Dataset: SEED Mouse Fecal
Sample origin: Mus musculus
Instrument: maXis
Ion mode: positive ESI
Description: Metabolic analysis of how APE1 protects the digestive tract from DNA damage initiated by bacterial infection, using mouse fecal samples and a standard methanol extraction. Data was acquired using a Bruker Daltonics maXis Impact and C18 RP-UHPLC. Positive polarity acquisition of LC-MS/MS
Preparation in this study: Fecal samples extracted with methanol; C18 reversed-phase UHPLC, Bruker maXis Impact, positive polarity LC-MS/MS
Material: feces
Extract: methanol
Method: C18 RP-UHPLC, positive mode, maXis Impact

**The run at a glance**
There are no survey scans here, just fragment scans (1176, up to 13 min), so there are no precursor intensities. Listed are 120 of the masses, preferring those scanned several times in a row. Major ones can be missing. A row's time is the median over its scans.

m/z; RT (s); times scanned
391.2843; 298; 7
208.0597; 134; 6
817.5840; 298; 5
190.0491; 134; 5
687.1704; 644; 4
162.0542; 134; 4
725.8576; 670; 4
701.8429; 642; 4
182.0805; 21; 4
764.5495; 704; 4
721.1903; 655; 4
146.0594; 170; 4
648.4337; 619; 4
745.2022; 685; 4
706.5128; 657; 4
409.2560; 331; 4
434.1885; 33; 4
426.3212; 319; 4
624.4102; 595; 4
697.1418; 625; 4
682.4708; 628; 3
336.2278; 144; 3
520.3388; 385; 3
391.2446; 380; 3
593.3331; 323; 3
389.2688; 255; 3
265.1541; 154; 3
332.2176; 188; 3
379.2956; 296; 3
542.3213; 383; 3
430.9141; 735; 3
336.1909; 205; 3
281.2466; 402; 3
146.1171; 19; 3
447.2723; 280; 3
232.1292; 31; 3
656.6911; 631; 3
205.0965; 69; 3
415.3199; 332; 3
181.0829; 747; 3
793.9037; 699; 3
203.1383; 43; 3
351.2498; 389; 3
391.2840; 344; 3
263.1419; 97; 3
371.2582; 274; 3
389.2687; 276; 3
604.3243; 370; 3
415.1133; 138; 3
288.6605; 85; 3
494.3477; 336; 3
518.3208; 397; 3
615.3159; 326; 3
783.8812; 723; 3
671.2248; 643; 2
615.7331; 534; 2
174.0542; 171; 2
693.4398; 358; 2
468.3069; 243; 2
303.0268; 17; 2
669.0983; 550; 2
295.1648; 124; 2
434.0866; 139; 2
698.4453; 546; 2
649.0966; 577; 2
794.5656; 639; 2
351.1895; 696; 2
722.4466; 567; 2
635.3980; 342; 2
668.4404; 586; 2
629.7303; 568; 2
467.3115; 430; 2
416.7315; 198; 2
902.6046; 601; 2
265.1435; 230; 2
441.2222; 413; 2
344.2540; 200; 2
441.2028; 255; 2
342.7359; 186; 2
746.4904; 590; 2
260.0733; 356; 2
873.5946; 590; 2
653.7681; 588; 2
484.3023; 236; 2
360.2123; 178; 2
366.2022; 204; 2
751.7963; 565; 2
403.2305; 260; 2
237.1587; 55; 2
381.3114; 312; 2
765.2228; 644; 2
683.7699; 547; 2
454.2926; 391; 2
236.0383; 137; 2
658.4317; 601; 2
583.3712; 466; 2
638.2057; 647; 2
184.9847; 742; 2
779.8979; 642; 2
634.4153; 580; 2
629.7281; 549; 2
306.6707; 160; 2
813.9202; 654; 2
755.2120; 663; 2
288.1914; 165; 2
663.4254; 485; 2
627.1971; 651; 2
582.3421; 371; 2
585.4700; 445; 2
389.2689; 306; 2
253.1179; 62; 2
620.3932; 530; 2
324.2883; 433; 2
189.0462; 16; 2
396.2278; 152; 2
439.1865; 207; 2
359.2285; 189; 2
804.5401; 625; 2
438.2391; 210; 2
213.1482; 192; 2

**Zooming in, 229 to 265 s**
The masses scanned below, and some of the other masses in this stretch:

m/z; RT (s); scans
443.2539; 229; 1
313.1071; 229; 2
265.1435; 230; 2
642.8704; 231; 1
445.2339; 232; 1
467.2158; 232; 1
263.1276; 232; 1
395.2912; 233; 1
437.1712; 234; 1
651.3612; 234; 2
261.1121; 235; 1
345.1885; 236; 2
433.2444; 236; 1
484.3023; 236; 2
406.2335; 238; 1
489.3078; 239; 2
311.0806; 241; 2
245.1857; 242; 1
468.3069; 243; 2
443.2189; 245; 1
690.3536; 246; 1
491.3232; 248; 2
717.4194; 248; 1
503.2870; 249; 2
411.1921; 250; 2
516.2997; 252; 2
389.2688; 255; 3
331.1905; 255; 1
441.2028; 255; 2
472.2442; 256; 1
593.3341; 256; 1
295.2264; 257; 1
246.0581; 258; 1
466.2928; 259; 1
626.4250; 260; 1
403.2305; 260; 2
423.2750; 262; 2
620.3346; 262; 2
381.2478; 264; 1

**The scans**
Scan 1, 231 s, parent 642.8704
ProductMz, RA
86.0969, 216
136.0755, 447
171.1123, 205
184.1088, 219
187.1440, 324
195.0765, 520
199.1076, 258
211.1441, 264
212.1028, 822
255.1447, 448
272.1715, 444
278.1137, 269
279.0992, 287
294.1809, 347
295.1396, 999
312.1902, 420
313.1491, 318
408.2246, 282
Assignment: Low-mass fragments fit 136.0755 C8H10NO+, 86.0969 C5H12N+. No confident formula. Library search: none.

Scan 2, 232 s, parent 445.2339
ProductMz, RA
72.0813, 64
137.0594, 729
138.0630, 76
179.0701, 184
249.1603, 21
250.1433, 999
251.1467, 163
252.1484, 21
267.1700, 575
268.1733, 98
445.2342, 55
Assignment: [M+H]+ of C24H32N2O6; best candidate, uncertain: JBIR-94, COc1cc(CCC(=O)NCCCCNC(=O)CCc2ccc(O)c(OC)c2)ccc1O.
Ranked candidates for C24H32N2O6 [M+H]+:
- 0.67 JBIR-94, COc1cc(CCC(=O)NCCCCNC(=O)CCc2ccc(O)c(OC)c2)ccc1O
- 0.33 something else
Peak assignments:
- 445.2342: C24H33N2O6+ precursor
- 267.1700: C14H23N2O3+
- 250.1433: C14H20NO3+
- 179.0701: C10H11O3+
- 137.0594: C8H9O2+
- 72.0813: C4H10N+

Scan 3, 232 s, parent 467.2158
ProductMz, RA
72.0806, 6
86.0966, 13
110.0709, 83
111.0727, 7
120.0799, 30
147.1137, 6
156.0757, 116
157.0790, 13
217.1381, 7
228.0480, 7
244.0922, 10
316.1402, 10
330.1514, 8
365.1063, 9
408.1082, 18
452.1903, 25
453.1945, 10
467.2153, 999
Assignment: Comes out with scan 2, and together they fit one molecule, C24H32N2O6, as [M+H]+ there and [M+Na]+ here. The ion is then C24H32N2NaO6+.
Peak assignments:
- 467.2153: C24H32N2NaO6+ precursor
- 452.1903: C23H29N2NaO6+•
- 244.0922: C12H15NNaO3+
- 120.0799: C8H10N+
- 86.0966: C5H12N+
- 72.0806: C4H10N+

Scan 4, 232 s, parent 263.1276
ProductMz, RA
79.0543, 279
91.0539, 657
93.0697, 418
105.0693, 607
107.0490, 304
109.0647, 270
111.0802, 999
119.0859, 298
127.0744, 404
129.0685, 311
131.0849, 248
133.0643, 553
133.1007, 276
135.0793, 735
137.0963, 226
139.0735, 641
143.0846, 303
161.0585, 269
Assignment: Likely formula C15H18O4 ([M+H]+, ion C15H19O4+).
Peak assignments:
- 161.0585: C10H9O2+
- 143.0846: C11H11+
- 137.0963: C9H13O+
- 135.0793: C9H11O+
- 133.1007: C10H13+
- 133.0643: C9H9O+
- 131.0849: C10H11+
- 129.0685: C10H9+
- 127.0744: C7H11O2+
- 119.0859: C9H11+
- 111.0802: C7H11O+
- 109.0647: C7H9O+
- 107.0490: C7H7O+
- 105.0693: C8H9+
- 93.0697: C7H9+
- 91.0539: C7H7+
- 79.0543: C6H7+

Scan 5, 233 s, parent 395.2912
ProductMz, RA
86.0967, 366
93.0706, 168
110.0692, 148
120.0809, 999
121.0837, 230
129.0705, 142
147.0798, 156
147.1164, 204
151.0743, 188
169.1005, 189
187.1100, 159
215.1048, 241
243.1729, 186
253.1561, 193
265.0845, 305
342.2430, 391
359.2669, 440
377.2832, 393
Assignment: Best ion formula, uncertain: C22H39N2O4+. A better scan would help confirm this.
Peak assignments:
- 359.2669: C22H35N2O2+ (2 H2O lost)
- 342.2430: C22H32NO2+ (2 H2O + NH3 lost)
- 215.1048: C14H15O2+
- 187.1100: C13H15O+
- 169.1005: C13H13+
- 151.0743: C9H11O2+
- 147.1164: C11H15+
- 147.0798: C10H11O+
- 120.0809: C8H10N+
- 93.0706: C7H9+
- 86.0967: C5H12N+

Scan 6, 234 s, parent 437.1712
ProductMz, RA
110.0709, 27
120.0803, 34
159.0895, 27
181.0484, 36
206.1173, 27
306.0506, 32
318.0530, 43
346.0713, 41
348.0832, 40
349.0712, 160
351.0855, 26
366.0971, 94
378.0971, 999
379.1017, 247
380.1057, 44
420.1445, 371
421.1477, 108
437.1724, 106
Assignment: Precursor loses NH3 to 420.1445, C3H9N to 378.0971. Ranked ion formulas (unconfirmed): C24H25N2O6+, score 0.70. Assuming C24H25N2O6+: fragment formulas: 420.1445 C24H22NO6+, 378.0971 C21H16NO6+, 366.0971 C20H16NO6+, 349.0712 C20H13O6+, 348.0832 C20H14NO5+. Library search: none.

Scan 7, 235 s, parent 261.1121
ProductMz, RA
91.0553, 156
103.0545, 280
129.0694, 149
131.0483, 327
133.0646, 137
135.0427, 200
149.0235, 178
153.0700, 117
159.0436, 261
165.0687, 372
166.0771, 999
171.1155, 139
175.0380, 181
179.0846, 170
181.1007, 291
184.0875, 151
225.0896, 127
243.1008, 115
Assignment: Ion formula C15H17O4+; adduct and structure open.
Peak assignments:
- 243.1008: C15H15O3+ (H2O lost)
- 225.0896: C15H13O2+ (2 H2O lost)
- 184.0875: C13H12O+•
- 181.1007: C14H13+ (CH4O4 lost)
- 179.0846: C14H11+
- 175.0380: C10H7O3+ (C5H10O lost)
- 171.1155: C13H15+ (C2H2O4 lost)
- 166.0771: C13H10+•
- 165.0687: C13H9+
- 159.0436: C10H7O2+
- 153.0700: C12H9+
- 149.0235: C8H5O3+
- 135.0427: C8H7O2+
- 133.0646: C9H9O+
- 131.0483: C9H7O+
- 129.0694: C10H9+
- 103.0545: C8H7+

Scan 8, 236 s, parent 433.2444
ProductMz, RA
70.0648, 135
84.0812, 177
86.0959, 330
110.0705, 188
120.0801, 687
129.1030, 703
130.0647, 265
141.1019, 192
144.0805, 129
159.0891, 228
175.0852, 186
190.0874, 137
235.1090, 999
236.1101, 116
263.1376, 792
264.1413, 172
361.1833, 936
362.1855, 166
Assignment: Low-mass fragments fit 144.0805 C10H10N+, 130.0647 C9H8N+, 120.0801 C8H10N+, 110.0705 C5H8N3+, 86.0959 C5H12N+, 84.0812 C5H10N+, 70.0648 C4H8N+. No confident formula. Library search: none.

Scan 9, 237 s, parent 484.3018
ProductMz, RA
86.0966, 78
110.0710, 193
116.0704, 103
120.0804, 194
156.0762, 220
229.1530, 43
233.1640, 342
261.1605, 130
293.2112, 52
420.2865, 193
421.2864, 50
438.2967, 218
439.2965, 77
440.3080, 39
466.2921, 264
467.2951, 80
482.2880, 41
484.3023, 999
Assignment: Precursor loses H2O to 466.2921, CH2O2 to 438.2967, CH2O2 + H2O to 420.2865. Low-mass fragments fit 120.0804 C8H10N+, 116.0704 C5H10NO2+, 86.0966 C5H12N+. Ranked ion formulas (unconfirmed): C24H42N3O7+, score 0.40. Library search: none.

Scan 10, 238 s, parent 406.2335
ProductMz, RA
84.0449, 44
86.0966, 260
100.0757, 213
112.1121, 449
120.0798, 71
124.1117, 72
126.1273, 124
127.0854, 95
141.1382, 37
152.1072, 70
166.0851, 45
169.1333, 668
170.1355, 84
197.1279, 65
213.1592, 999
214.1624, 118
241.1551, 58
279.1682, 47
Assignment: Best ion formula, uncertain: C21H32N3O5+.
Peak assignments:
- 279.1682: C15H23N2O3+
- 241.1551: C12H21N2O3+
- 213.1592: C11H21N2O2+
- 197.1279: C10H17N2O2+
- 169.1333: C9H17N2O+
- 166.0851: C9H12NO2+
- 152.1072: C9H14NO+
- 127.0854: C6H11N2O+
- 126.1273: C8H16N+
- 124.1117: C8H14N+
- 120.0798: C8H10N+
- 112.1121: C7H14N+
- 100.0757: C5H10NO+
- 86.0966: C5H12N+
- 84.0449: C4H6NO+

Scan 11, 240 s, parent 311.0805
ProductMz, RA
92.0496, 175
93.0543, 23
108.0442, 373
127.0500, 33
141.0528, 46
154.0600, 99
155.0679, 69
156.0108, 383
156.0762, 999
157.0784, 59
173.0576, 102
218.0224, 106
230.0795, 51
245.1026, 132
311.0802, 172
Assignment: [M+H]+ of C12H14N4O4S, probably Sulfadimethoxine, COc1cc(NS(=O)(=O)c2ccc(N)cc2)nc(OC)n1. Class: Benzene and substituted derivatives.
Ranked candidates for C12H14N4O4S [M+H]+:
- 0.79 Sulfadimethoxine, COc1cc(NS(=O)(=O)c2ccc(N)cc2)nc(OC)n1
- 0.09 sulphamoprine, COc1cc(OC)nc(NS(=O)(=O)c2ccc(N)cc2)n1
- 0.05 Sulfadoxine, COc1ncnc(NS(=O)(=O)c2ccc(N)cc2)c1OC
- 0.07 something else
Peak assignments:
- 311.0802: C12H15N4O4S+ precursor
- 245.1026: C12H13N4O2+ (H2O2S lost)
- 218.0224: C6H8N3O4S+ from *S(=O)(=O)Nc1cc(OC)nc(OC)n1
- 173.0576: C9H7N3O+•
- 156.0762: C6H10N3O2+ from *Nc1cc(OC)nc(OC)n1
- 156.0108: C6H6NO2S+ from *S(=O)(=O)c1ccc(N)cc1
- 154.0600: C6H8N3O2+ from *Nc1cc(OC)nc(OC)n1
- 108.0442: C6H6NO+
- 92.0496: C6H6N+ from *c1ccc(N)cc1

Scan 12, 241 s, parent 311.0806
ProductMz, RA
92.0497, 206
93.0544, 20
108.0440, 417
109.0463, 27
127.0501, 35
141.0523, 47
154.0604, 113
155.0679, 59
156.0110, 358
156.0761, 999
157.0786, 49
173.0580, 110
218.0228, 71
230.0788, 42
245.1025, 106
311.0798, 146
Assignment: [M+H]+ of C12H14N4O4S, probably Sulfadimethoxine, COc1cc(NS(=O)(=O)c2ccc(N)cc2)nc(OC)n1.
Ranked candidates for C12H14N4O4S [M+H]+:
- 0.79 Sulfadimethoxine, COc1cc(NS(=O)(=O)c2ccc(N)cc2)nc(OC)n1
- 0.09 sulphamoprine, COc1cc(OC)nc(NS(=O)(=O)c2ccc(N)cc2)n1
- 0.05 Sulfadoxine, COc1ncnc(NS(=O)(=O)c2ccc(N)cc2)c1OC
- 0.07 something else
Peak assignments:
- 311.0798: C12H15N4O4S+ precursor
- 245.1025: C12H13N4O2+ (H2O2S lost)
- 218.0228: C6H8N3O4S+ from *S(=O)(=O)Nc1cc(OC)nc(OC)n1
- 156.0761: C6H10N3O2+ from *Nc1cc(OC)nc(OC)n1
- 156.0110: C6H6NO2S+ from *S(=O)(=O)c1ccc(N)cc1
- 154.0604: C6H8N3O2+ from *Nc1cc(OC)nc(OC)n1
- 108.0440: C6H6NO+
- 92.0497: C6H6N+ from *c1ccc(N)cc1

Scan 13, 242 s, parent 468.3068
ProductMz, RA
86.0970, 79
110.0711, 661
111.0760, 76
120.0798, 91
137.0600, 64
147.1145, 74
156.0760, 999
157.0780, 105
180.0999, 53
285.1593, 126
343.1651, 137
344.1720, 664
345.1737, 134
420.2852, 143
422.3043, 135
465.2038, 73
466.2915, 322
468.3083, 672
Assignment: Likely formula C24H41N3O6 ([M+H]+, ion C24H42N3O6+). A better scan would help confirm this.
Peak assignments:
- 468.3083: C24H42N3O6+ precursor
- 420.2852: C23H38N3O4+ (CH4O2 lost)
- 156.0760: C6H10N3O2+
- 137.0600: C8H9O2+
- 120.0798: C8H10N+
- 110.0711: C5H8N3+
- 86.0970: C5H12N+

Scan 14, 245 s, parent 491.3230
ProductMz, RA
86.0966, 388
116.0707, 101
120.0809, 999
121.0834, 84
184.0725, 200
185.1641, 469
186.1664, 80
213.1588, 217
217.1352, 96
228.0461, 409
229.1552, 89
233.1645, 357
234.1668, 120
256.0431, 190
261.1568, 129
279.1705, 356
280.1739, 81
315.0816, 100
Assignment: Likely formula C26H42N4O5 ([M+H]+, ion C26H43N4O5+).
Peak assignments:
- 279.1705: C15H23N2O3+
- 233.1645: C14H21N2O+
- 229.1552: C11H21N2O3+
- 213.1588: C11H21N2O2+
- 185.1641: C10H21N2O+
- 120.0809: C8H10N+
- 116.0707: C5H10NO2+
- 86.0966: C5H12N+

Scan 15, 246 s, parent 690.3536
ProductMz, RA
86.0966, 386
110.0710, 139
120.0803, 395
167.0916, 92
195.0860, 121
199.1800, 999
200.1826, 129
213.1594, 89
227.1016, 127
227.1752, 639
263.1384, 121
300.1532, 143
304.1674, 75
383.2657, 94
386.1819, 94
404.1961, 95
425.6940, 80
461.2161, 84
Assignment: Low-mass fragments fit 120.0803 C8H10N+, 86.0966 C5H12N+. No confident formula. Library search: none.

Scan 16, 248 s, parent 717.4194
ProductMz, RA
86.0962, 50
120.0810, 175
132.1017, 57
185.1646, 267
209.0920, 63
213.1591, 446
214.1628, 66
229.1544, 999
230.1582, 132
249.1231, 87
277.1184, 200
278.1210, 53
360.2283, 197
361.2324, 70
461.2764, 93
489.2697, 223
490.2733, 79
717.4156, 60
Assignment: Likely formula C36H56N6O9 ([M+H]+, ion C36H57N6O9+).
Peak assignments:
- 717.4156: C36H57N6O9+ precursor
- 489.2697: C25H37N4O6+
- 249.1231: C13H17N2O3+
- 229.1544: C11H21N2O3+
- 213.1591: C11H21N2O2+
- 209.0920: C10H13N2O3+
- 185.1646: C10H21N2O+
- 132.1017: C6H14NO2+
- 120.0810: C8H10N+
- 86.0962: C5H12N+

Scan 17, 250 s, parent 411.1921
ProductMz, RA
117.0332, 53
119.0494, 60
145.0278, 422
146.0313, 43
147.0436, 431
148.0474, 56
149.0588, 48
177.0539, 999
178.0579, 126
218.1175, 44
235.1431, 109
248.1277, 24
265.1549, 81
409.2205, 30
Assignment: [M+H]+ of C23H26N2O5, probably COc1cc(C=CC(=O)NCCCCNC(=O)C=Cc2ccc(O)cc2)ccc1O.
Ranked candidates for C23H26N2O5 [M+H]+:
- 0.72 COc1cc(C=CC(=O)NCCCCNC(=O)C=Cc2ccc(O)cc2)ccc1O
- 0.04 Coumaroyl feruloylputrescine, COc1cc(C=CC(=O)N(CCCCN)C(=O)C=Cc2ccc(O)cc2)ccc1O
- 0.24 something else
Peak assignments:
- 265.1549: C14H21N2O3+
- 235.1431: C13H19N2O2+ from *NCCCCNC(=O)C=Cc1ccc(O)cc1
- 218.1175: C13H16NO2+ from *CCCCNC(=O)C=Cc1ccc(O)cc1
- 177.0539: C10H9O3+ feruloyl acylium
- 149.0588: C9H9O2+
- 147.0436: C9H7O2+ coumaroyl acylium
- 145.0278: C9H5O2+
- 119.0494: C8H7O+ from *C=Cc1ccc(O)cc1
- 117.0332: C8H5O+

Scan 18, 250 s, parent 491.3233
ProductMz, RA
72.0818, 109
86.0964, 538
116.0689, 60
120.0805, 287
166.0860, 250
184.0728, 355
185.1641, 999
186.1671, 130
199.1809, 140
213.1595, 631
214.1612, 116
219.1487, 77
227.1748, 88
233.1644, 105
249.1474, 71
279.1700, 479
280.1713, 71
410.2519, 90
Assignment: Low-mass fragments fit 120.0805 C8H10N+, 86.0964 C5H12N+. No confident formula. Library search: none.

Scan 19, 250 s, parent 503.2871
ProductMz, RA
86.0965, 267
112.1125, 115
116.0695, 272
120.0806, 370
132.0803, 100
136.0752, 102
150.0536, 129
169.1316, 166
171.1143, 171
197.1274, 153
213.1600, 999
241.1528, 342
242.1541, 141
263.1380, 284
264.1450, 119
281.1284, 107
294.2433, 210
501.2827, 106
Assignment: Likely formula C26H38N4O6 ([M+H]+, ion C26H39N4O6+). A better scan would help confirm this.
Peak assignments:
- 294.2433: C18H32NO2+
- 281.1284: C17H17N2O2+
- 264.1450: C14H20N2O3+•
- 263.1380: C14H19N2O3+
- 241.1528: C12H21N2O3+
- 213.1600: C11H21N2O2+
- 197.1274: C10H17N2O2+
- 150.0536: C8H8NO2+
- 136.0752: C8H10NO+
- 132.0803: C9H10N+
- 120.0806: C8H10N+
- 116.0695: C5H10NO2+
- 112.1125: C7H14N+
- 86.0965: C5H12N+

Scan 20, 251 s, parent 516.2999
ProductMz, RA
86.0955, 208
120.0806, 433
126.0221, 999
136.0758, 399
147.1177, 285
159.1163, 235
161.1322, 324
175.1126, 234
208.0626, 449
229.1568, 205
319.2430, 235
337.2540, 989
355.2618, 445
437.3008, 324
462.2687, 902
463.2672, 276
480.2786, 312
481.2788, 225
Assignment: Likely taurohyocholic acid, CC(CCC(=O)NCCS(=O)(=O)O)C1CCC2C3C(O)C(O)C4CC(O)CCC4(C)C3CCC12C or a close isomer (C26H45NO7S, [M+H]+).
Ranked candidates for C26H45NO7S [M+H]+:
- 0.28 taurohyocholic acid, CC(CCC(=O)NCCS(=O)(=O)O)C1CCC2C3C(O)C(O)C4CC(O)CCC4(C)C3CCC12C
- 0.06 CC(CCC(=O)NCCS(=O)(=O)O)C1CCC2C3(O)CCC4CC(O)CCC4(C)C3CC(O)C12C
- 0.66 something else
Peak assignments:
- 480.2786: C26H42NO5S+ (2 H2O lost)
- 463.2672: C23H43O7S+ (C3H3N lost)
- 355.2618: C24H35O2+
- 337.2540: C21H37OS+
- 319.2430: C21H35S+
- 229.1568: C16H21O+
- 208.0626: C7H14NO4S+
- 161.1322: C12H17+
- 159.1163: C12H15+
- 136.0758: C8H10NO+
- 126.0221: C2H8NO3S+
- 120.0806: C8H10N+
- 86.0955: C5H12N+

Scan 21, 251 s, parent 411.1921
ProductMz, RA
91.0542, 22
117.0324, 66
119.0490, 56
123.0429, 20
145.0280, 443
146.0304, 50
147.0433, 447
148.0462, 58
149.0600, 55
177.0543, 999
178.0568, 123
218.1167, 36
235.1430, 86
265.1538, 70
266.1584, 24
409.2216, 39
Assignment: [M+H]+ of C23H26N2O5, probably COc1cc(C=CC(=O)NCCCCNC(=O)C=Cc2ccc(O)cc2)ccc1O.
Ranked candidates for C23H26N2O5 [M+H]+:
- 0.72 COc1cc(C=CC(=O)NCCCCNC(=O)C=Cc2ccc(O)cc2)ccc1O
- 0.04 Coumaroyl feruloylputrescine, COc1cc(C=CC(=O)N(CCCCN)C(=O)C=Cc2ccc(O)cc2)ccc1O
- 0.24 something else
Peak assignments:
- 265.1538: C14H21N2O3+
- 235.1430: C13H19N2O2+ from *NCCCCNC(=O)C=Cc1ccc(O)cc1
- 177.0543: C10H9O3+ feruloyl acylium
- 149.0600: C9H9O2+
- 147.0433: C9H7O2+ coumaroyl acylium
- 145.0280: C9H5O2+
- 119.0490: C8H7O+ from *C=Cc1ccc(O)cc1
- 117.0324: C8H5O+

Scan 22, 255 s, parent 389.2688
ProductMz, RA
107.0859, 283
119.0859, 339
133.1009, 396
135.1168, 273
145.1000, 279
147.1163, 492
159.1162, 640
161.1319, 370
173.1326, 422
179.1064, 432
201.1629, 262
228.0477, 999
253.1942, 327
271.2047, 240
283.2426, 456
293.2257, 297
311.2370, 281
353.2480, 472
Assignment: Ion formula C24H37O4+; adduct and structure open.
Peak assignments:
- 353.2480: C24H33O2+ (2 H2O lost)
- 311.2370: C22H31O+ (C2H6O3 lost)
- 293.2257: C22H29+
- 283.2426: C21H31+
- 271.2047: C19H27O+
- 253.1942: C19H25+
- 201.1629: C15H21+
- 179.1064: C11H15O2+
- 173.1326: C13H17+
- 161.1319: C12H17+
- 159.1162: C12H15+
- 147.1163: C11H15+
- 145.1000: C11H13+
- 135.1168: C10H15+
- 133.1009: C10H13+
- 119.0859: C9H11+
- 107.0859: C8H11+

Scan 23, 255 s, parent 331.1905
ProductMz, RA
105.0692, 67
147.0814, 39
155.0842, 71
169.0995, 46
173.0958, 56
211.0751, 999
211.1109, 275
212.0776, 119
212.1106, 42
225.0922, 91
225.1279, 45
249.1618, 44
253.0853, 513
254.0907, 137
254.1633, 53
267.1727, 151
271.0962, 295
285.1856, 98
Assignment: Best ion formula, uncertain: C20H27O4+. A better scan would help confirm this. Much of the strong signal is not assigned to this ion.

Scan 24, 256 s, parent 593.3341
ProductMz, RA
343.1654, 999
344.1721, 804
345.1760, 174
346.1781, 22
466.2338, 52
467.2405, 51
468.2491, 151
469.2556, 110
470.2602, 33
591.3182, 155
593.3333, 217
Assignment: Likely formula C33H44N4O6 ([M+H]+, ion C33H45N4O6+).
Ranked candidates for C33H44N4O6 [M+H]+:
- 0.12 CCC1=C(C)C(=O)NC1CC1=NC(=Cc2[nH]c(CC3NC(=O)C(CC)C3C)c(C)c2CCC(=O)O)C(CCC(=O)O)=C1C (in silico)
- 0.04 CCC=C(C)C(Cc1[nH]c(C=C2N=C(CC3NC(=O)C(C)=C3CC)C(C)=C2CCC(=O)O)c(CCC(=O)O)c1C)NC=O
- 0.84 something else
Peak assignments:
- 593.3333: C33H45N4O6+ precursor
- 469.2556: C28H37O6+
- 467.2405: C28H35O6+

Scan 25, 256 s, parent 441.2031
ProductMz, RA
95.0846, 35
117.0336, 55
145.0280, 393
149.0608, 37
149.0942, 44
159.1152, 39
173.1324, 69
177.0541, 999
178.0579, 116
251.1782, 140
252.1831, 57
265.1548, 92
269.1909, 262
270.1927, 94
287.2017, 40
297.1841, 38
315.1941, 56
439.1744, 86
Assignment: [M+H]+ of C24H28N2O6; a weak lead is Diferuloyl putrescine, COc1cc(C=CC(=O)NCCCCNC(=O)C=Cc2ccc(O)c(OC)c2)ccc1O or something close to it. Class: Cinnamic acids and derivatives.
Ranked candidates for C24H28N2O6 [M+H]+:
- 0.47 Diferuloyl putrescine, COc1cc(C=CC(=O)NCCCCNC(=O)C=Cc2ccc(O)c(OC)c2)ccc1O
- 0.53 something else
Peak assignments:
- 315.1941: C20H27O3+
- 265.1548: C14H21N2O3+
- 251.1782: C19H23+
- 177.0541: C10H9O3+
- 173.1324: C13H17+
- 145.0280: C9H5O2+
- 117.0336: C8H5O+

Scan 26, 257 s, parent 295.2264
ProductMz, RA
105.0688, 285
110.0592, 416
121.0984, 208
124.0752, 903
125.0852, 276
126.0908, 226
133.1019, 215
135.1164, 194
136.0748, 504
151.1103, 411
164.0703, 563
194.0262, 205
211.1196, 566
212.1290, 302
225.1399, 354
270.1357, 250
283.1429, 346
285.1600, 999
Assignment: Low-mass fragments fit 135.1164 C10H15+, 105.0688 C8H9+. No confident formula. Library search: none.

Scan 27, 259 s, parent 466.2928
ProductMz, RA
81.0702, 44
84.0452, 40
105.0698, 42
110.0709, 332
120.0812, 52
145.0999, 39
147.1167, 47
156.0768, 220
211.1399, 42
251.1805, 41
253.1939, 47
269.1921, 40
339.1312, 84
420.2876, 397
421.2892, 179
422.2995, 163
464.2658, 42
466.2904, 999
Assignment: Precursor loses CH2O2 to 420.2876. Low-mass fragments fit 147.1167 C11H15+, 145.0999 C11H13+, 120.0812 C8H10N+, 105.0698 C8H9+, 81.0702 C6H9+. No confident formula. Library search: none.

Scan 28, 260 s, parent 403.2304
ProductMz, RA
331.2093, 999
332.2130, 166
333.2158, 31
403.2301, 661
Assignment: Likely formula C18H36O8 ([M+Na]+, ion C18H36NaO8+).

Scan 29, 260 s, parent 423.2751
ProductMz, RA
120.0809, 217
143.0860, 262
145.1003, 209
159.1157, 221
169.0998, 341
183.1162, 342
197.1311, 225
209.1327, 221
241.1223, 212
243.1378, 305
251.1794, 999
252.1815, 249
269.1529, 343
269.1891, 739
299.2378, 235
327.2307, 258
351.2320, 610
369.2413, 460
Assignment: Precursor loses 3 H2O to 369.2413. Low-mass fragments fit 159.1157 C12H15+, 145.1003 C11H13+, 143.0860 C11H11+, 120.0809 C8H10N+. Ranked ion formulas (unconfirmed): C25H35N4O2+, score 0.32. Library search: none.

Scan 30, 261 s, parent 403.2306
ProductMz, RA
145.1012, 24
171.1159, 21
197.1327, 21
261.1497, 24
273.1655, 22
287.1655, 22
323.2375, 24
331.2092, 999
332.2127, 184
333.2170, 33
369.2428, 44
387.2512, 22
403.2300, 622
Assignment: Likely formula C18H36O8 ([M+Na]+, ion C18H36NaO8+).

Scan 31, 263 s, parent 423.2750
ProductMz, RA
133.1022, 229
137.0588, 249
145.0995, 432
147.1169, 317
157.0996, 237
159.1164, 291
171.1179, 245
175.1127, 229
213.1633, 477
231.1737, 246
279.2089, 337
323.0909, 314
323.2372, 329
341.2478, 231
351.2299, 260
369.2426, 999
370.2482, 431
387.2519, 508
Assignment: Ion formula C24H39O6+; adduct and structure open.
Peak assignments:
- 387.2519: C24H35O4+ (2 H2O lost)
- 369.2426: C24H33O3+ (3 H2O lost)
- 351.2299: C24H31O2+
- 341.2478: C23H33O2+
- 323.2372: C23H31O+
- 279.2089: C21H27+
- 231.1737: C16H23O+
- 213.1633: C16H21+
- 159.1164: C12H15+
- 157.0996: C12H13+
- 147.1169: C11H15+
- 145.0995: C11H13+
- 137.0588: C8H9O2+

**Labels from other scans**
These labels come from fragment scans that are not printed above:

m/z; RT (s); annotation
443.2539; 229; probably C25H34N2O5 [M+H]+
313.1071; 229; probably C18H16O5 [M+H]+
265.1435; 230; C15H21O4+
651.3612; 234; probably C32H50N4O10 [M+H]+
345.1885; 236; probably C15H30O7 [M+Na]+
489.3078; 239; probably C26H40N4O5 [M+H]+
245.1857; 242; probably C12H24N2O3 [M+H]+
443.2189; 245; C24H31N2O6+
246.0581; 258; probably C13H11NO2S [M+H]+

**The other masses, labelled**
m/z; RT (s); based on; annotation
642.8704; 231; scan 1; unlabelled
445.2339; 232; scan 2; tentatively JBIR-94, C24H32N2O6 [M+H]+
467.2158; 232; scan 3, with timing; probably [M+Na]+ of the molecule that gives 445.2339 (tentatively JBIR-94)
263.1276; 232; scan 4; probably C15H18O4 [M+H]+
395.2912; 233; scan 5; tentatively C22H39N2O4+
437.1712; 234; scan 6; unlabelled
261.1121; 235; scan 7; C15H17O4+
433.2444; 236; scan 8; unlabelled
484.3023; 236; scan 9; unlabelled
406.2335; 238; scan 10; tentatively C21H32N3O5+
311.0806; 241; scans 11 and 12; likely Sulfadimethoxine, C12H14N4O4S [M+H]+, often an added standard
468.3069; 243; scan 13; probably C24H41N3O6 [M+H]+
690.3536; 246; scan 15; unlabelled
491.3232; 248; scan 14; probably C26H42N4O5 [M+H]+
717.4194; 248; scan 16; probably C36H56N6O9 [M+H]+
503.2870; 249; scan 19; probably C26H38N4O6 [M+H]+
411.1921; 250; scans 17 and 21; likely COc1cc(C=CC(=O)NCCCCNC(=O)C=Cc2ccc(O)cc2)ccc1O, C23H26N2O5 [M+H]+
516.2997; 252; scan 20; likely taurohyocholic acid or an isomer, C26H45NO7S [M+H]+
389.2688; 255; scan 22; C24H37O4+
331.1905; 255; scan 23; tentatively C20H27O4+ (the spectrum may be mixed)
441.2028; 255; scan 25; tentatively Diferuloyl putrescine or an isomer, C24H28N2O6 [M+H]+
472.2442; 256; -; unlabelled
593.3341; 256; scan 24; probably C33H44N4O6 [M+H]+
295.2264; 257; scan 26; unlabelled
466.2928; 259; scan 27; unlabelled
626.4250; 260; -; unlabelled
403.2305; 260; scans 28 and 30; probably C18H36O8 [M+Na]+
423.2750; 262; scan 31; C24H39O6+
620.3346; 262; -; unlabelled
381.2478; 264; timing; probably [M+H]+ of the molecule that gives 403.2305 (C18H36O8)

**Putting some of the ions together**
- At 232 s, 2 masses probably come from one molecule, tentatively JBIR-94 (C24H32N2O6): 445.2339 [M+H]+ and 467.2158 [M+Na]+.
- At 260 s, 2 masses probably come from one molecule, C18H36O8: 403.2305 [M+Na]+ and 381.2478 [M+H]+.